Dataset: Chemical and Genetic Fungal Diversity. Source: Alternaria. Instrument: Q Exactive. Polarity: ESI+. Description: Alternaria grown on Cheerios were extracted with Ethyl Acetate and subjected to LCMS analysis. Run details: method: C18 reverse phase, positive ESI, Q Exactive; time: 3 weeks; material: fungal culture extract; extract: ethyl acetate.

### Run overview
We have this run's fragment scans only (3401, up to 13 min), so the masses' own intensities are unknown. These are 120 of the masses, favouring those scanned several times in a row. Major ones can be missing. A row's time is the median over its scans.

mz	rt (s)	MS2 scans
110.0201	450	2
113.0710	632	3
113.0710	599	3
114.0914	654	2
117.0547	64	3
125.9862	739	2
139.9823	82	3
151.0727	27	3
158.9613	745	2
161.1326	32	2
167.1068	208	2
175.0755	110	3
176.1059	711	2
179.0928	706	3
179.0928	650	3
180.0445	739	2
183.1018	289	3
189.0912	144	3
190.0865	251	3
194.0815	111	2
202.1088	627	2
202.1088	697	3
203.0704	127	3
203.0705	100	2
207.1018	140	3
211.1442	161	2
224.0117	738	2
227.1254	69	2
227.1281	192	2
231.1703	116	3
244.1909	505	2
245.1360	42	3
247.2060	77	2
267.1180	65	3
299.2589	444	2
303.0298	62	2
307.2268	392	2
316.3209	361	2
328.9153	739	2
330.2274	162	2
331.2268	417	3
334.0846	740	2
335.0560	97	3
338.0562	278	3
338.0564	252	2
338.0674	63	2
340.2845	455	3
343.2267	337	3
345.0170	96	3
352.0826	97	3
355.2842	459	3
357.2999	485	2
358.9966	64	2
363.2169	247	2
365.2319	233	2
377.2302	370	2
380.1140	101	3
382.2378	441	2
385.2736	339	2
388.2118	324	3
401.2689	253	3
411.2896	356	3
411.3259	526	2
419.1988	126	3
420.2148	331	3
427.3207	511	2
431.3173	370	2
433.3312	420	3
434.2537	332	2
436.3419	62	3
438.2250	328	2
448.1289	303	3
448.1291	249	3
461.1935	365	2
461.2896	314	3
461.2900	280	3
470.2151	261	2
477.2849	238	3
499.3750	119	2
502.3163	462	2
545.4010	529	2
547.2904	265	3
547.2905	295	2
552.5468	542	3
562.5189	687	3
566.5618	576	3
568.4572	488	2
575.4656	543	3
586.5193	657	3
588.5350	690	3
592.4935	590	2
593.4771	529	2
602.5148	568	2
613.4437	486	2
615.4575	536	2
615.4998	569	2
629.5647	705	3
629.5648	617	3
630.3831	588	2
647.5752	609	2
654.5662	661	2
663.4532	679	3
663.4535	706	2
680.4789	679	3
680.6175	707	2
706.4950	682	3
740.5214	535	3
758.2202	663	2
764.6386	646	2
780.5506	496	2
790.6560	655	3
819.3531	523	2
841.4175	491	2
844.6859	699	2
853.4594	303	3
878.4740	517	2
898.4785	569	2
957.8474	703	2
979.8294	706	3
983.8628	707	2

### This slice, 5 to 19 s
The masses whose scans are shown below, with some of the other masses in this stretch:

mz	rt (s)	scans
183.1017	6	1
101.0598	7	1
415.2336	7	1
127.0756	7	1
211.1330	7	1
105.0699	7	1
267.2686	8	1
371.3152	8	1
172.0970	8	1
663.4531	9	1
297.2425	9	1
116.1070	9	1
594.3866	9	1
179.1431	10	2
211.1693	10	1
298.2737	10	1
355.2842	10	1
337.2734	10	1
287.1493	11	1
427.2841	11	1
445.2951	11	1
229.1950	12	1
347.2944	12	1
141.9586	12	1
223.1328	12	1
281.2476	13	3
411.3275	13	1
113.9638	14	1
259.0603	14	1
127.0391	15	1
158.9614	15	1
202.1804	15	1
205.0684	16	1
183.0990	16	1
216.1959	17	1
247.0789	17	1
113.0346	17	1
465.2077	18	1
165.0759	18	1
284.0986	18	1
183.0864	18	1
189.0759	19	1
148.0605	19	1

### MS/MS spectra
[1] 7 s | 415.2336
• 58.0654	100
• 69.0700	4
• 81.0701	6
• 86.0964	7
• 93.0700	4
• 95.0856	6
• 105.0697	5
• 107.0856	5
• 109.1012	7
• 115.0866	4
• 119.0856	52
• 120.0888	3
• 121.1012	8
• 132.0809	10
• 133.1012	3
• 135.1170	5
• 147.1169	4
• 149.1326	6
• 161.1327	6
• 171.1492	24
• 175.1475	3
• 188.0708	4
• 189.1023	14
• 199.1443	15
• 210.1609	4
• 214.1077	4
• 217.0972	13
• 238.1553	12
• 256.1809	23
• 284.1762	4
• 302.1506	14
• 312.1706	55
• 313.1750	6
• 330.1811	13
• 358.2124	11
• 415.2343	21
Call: C22H30N4O4, [M+H]+: Tentoxin or an isomer (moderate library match). CC(C)CC1NC(=O)C(C)N(C)C(=O)CNC(=O)C(=Cc2ccccc2)N(C)C1=O

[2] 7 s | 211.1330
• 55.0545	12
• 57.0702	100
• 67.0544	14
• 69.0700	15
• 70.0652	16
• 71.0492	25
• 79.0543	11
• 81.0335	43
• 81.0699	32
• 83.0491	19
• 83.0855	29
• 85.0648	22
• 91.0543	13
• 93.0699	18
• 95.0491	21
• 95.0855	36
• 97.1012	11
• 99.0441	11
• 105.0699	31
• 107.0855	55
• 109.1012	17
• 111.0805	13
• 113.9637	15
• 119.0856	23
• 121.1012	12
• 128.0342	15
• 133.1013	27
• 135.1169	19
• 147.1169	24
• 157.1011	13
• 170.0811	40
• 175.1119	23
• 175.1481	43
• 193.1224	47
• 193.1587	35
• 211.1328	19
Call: Formula only (level 4): ion C12H19O3+; adduct uncertain.

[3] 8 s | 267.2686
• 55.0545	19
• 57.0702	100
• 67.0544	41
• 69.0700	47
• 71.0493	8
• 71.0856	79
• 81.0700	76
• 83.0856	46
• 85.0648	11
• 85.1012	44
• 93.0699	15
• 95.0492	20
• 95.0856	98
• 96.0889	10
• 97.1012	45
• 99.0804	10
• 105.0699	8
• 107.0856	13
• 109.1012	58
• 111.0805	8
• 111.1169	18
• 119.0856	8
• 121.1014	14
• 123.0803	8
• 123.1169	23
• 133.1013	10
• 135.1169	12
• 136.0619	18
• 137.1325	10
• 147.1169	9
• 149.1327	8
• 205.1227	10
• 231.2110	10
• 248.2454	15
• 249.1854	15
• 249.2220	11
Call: Assigned product ions: 95.0856 C7H11+, 71.0856 C5H11+, 57.0702 C4H9+. The ion is C18H35O+.

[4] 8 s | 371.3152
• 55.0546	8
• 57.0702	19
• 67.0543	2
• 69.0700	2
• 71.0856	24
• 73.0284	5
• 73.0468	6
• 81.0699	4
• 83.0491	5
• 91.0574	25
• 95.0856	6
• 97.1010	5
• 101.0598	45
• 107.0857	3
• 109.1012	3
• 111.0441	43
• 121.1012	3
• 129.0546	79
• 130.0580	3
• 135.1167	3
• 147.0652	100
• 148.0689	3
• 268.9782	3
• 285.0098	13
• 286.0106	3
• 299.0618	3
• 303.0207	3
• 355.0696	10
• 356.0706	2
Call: C22H42O4, [M+H]+: Di(2-ethylhexyl) adipate or an isomer (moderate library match). CCCCC(CC)COC(=O)CCCCC(=O)OCC(CC)CCCC

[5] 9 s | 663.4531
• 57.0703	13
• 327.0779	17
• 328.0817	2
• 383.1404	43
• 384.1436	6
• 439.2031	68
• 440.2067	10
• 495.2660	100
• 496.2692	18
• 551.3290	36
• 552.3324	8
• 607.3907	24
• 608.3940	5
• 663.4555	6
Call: Assigned ions: 551.3290 C34H48O4P+, 495.2660 C30H40O4P+, 439.2031 C26H32O4P+, 383.1404 C22H24O4P+. [M+H]+ of Tris(2,4-di-tert-butylphenyl)phosphate (C42H63O4P); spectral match. CC(C)(C)c1ccc(OP(=O)(Oc2ccc(C(C)(C)C)cc2C(C)(C)C)Oc2ccc(C(C)(C)C)cc2C(C)(C)C)c(C(C)(C)C)c1

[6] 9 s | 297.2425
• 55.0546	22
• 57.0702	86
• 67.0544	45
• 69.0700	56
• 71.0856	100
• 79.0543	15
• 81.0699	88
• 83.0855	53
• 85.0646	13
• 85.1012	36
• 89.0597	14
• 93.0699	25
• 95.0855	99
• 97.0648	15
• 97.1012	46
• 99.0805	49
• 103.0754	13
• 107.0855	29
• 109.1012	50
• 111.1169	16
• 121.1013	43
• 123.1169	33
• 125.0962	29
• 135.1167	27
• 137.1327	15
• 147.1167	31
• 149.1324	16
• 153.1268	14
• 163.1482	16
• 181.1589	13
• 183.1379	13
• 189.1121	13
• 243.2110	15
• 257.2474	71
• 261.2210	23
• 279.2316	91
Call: Fragments: 279.2316 C18H31O2+, 95.0855 C7H11+, 81.0699 C6H9+, 71.0856 C5H11+. The ion is C18H33O3+.

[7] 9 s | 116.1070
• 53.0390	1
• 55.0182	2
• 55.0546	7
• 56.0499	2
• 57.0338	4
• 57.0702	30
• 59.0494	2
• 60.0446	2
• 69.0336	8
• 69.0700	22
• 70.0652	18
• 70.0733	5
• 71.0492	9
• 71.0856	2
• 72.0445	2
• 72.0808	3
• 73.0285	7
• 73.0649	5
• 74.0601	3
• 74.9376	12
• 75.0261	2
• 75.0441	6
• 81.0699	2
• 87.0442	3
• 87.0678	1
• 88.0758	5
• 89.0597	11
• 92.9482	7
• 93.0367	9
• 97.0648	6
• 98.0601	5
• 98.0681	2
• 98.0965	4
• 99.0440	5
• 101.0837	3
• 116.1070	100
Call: Assigned ions: 71.0492 C4H7O+, 70.0652 C4H8N+, 69.0700 C5H9+, 57.0702 C4H9+. The ion is C6H14NO+.

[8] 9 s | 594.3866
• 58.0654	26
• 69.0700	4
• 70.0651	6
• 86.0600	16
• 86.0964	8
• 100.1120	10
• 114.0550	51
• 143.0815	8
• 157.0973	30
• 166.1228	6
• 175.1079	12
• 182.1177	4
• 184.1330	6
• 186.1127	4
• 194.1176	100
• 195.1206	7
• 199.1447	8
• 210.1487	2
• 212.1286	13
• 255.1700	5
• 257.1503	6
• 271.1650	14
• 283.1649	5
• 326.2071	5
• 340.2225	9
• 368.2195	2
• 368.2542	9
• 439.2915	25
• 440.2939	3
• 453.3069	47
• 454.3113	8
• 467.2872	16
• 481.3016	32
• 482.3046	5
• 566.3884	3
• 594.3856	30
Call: Likely formula C30H51N5O7 ([M+H]+, ion C30H52N5O7+).
Candidates for C30H51N5O7 [M+H]+, with the chance of each: Destruxin B, CCC(C)C1N=C(O)C2CCCN2C(=O)C(CC(C)C)OC(=O)CCN=C(O)C(C)N(C)C(=O)C(C(C)C)N(C)C1=O, p=0.10 | Bursaphelocide-B, CCC(C)C1N=C(O)C2CCCN2C(=O)C(C(C)CC)OC(=O)CCN=C(O)C(C)N(C)C(=O)C(C(C)C)N(C)C1=O, p=0.05 | other, p=0.85

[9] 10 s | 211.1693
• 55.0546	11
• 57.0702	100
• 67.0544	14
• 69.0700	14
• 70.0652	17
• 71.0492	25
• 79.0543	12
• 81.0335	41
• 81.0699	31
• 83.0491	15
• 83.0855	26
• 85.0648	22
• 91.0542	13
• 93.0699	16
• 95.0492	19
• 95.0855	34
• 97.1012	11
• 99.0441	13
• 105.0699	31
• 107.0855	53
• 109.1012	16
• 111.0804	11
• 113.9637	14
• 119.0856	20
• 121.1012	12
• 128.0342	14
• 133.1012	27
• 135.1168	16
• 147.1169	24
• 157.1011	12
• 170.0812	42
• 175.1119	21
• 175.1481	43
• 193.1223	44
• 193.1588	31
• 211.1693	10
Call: Neutral losses: H2O to 193.1588, 2 H2O to 175.1481. Low-mass fragments fit 107.0855 C8H11+, 95.0855 C7H11+, 81.0699 C6H9+, 81.0335 C5H5O+, 57.0702 C4H9+.

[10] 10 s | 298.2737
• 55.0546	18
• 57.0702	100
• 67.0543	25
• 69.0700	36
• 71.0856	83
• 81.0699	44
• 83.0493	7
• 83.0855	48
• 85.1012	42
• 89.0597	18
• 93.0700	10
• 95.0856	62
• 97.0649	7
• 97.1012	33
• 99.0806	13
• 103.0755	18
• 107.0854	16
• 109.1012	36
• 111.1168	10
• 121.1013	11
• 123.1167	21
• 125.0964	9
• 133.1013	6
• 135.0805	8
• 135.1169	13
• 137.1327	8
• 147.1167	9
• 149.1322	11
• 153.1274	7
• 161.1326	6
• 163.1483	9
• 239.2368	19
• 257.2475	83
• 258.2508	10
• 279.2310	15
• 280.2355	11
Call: The ion is C18H36NO2+.

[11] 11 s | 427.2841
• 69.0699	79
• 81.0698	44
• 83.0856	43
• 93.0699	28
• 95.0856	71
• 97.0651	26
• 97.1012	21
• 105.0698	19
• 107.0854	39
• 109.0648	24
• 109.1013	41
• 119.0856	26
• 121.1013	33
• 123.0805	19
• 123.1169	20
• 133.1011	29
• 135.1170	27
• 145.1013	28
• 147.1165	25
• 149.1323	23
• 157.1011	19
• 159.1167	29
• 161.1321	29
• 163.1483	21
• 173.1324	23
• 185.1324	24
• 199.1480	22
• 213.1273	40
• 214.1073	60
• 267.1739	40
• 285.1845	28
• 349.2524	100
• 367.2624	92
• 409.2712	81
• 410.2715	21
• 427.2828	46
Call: The ion is C27H39O4+.

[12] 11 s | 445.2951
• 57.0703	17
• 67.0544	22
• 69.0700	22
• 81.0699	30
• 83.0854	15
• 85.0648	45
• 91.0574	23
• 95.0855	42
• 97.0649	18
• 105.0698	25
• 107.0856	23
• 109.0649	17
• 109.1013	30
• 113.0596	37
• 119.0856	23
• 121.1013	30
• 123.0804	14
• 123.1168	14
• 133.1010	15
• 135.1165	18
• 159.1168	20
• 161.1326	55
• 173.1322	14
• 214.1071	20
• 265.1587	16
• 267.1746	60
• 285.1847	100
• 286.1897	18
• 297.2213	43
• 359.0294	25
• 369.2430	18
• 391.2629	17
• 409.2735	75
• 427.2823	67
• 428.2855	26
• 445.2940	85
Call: Likely formula C27H40O5 ([M+H]+, ion C27H41O5+).

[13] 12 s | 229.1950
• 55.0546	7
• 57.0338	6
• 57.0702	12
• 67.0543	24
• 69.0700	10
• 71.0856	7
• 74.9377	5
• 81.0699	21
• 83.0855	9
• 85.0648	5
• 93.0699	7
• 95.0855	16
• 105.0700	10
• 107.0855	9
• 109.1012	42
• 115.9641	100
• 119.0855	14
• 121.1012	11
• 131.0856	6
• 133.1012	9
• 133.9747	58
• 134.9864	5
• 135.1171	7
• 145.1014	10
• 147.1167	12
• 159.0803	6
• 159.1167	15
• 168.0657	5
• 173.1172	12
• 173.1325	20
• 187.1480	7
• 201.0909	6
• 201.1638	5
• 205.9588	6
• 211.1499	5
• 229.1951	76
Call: Neutral losses: C4H8 to 173.1325. The ion is C17H25+.

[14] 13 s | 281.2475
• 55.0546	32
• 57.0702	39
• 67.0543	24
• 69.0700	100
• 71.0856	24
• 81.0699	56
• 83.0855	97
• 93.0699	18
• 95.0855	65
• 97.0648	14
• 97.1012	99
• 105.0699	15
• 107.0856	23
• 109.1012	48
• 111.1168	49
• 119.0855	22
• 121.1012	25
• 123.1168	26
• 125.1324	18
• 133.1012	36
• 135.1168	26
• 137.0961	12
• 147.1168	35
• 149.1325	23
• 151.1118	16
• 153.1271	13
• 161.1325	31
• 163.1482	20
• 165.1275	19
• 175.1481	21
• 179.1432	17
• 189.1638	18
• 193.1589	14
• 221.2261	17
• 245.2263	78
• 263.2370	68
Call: The ion is C18H33O2+. Class: Fatty Acyls.

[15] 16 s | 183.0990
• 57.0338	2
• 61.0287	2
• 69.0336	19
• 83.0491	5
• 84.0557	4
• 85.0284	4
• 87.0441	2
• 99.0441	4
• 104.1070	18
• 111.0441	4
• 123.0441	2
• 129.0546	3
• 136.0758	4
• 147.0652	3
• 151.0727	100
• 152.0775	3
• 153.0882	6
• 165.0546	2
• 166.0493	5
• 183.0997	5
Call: The ion is C6H11N6O+. Possibly formed in the source.

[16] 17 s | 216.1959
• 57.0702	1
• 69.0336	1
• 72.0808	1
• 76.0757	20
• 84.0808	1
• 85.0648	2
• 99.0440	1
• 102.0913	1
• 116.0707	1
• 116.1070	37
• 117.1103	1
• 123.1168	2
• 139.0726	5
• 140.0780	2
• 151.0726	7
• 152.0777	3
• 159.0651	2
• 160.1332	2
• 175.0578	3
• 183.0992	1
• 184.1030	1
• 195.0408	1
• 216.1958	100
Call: Fragments: 160.1332 C8H18NO2+, 123.1168 C9H15+, 116.1070 C6H14NO+, 85.0648 C5H9O+, 76.0757 C3H10NO+. Likely formula C12H25NO2 ([M+H]+, ion C12H26NO2+).

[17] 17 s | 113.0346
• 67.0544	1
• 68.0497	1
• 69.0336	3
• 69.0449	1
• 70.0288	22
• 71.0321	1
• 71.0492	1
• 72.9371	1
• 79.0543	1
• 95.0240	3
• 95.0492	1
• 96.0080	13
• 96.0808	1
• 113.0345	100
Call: C4H4N2O2, seen as [M+H]+. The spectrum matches Uracil, O=c1cc[nH]c(=O)[nH]1 (MSI level 2).

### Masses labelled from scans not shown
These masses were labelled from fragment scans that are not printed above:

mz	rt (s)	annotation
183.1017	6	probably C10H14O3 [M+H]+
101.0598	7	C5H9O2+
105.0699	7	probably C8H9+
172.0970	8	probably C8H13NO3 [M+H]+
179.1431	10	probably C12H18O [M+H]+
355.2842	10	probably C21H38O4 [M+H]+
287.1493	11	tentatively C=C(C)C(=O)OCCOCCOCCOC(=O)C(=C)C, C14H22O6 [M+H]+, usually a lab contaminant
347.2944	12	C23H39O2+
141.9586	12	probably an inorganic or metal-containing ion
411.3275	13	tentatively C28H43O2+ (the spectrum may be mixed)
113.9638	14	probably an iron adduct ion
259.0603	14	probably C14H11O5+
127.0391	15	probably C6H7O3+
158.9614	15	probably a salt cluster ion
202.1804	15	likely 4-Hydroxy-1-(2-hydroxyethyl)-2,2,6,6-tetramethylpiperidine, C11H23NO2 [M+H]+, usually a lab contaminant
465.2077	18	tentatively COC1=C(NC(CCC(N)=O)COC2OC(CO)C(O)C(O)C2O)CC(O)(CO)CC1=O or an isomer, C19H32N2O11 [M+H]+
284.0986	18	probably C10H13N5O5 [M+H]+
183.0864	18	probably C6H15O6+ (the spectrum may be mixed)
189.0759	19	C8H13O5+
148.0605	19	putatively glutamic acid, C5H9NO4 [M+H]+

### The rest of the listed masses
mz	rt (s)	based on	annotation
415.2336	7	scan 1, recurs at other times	tentatively Tentoxin or an isomer, C22H30N4O4 [M+H]+ (perhaps background, or a peak's tail)
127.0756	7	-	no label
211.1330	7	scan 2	C12H19O3+
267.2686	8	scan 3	C18H35O+
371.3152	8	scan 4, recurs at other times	tentatively Di(2-ethylhexyl) adipate or an isomer, C22H42O4 [M+H]+, usually a lab contaminant (perhaps background, or a peak's tail)
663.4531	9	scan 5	putatively Tris(2,4-di-tert-butylphenyl)phosphate, C42H63O4P [M+H]+, usually a lab contaminant
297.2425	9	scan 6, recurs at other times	C18H33O3+ (perhaps background, or a peak's tail)
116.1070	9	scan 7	C6H14NO+
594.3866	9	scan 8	probably C30H51N5O7 [M+H]+
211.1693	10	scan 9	no label
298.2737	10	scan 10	C18H36NO2+
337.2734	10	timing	probably [M+H-H2O]+ of the molecule that gives 355.2842 (C21H38O4)
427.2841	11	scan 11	C27H39O4+
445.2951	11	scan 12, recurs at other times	probably C27H40O5 [M+H]+ (perhaps background, or a peak's tail)
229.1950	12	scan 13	C17H25+
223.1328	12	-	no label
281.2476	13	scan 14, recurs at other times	C18H33O2+ (perhaps background, or a peak's tail)
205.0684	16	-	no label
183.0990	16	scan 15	probably C6H11N6O+
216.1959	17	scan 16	probably C12H25NO2 [M+H]+
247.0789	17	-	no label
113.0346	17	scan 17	putatively Uracil, C4H4N2O2 [M+H]+
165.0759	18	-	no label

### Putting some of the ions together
- At 10 s, 2 masses probably come from one molecule, C21H38O4: 355.2842 [M+H]+ and 337.2734 [M+H-H2O]+.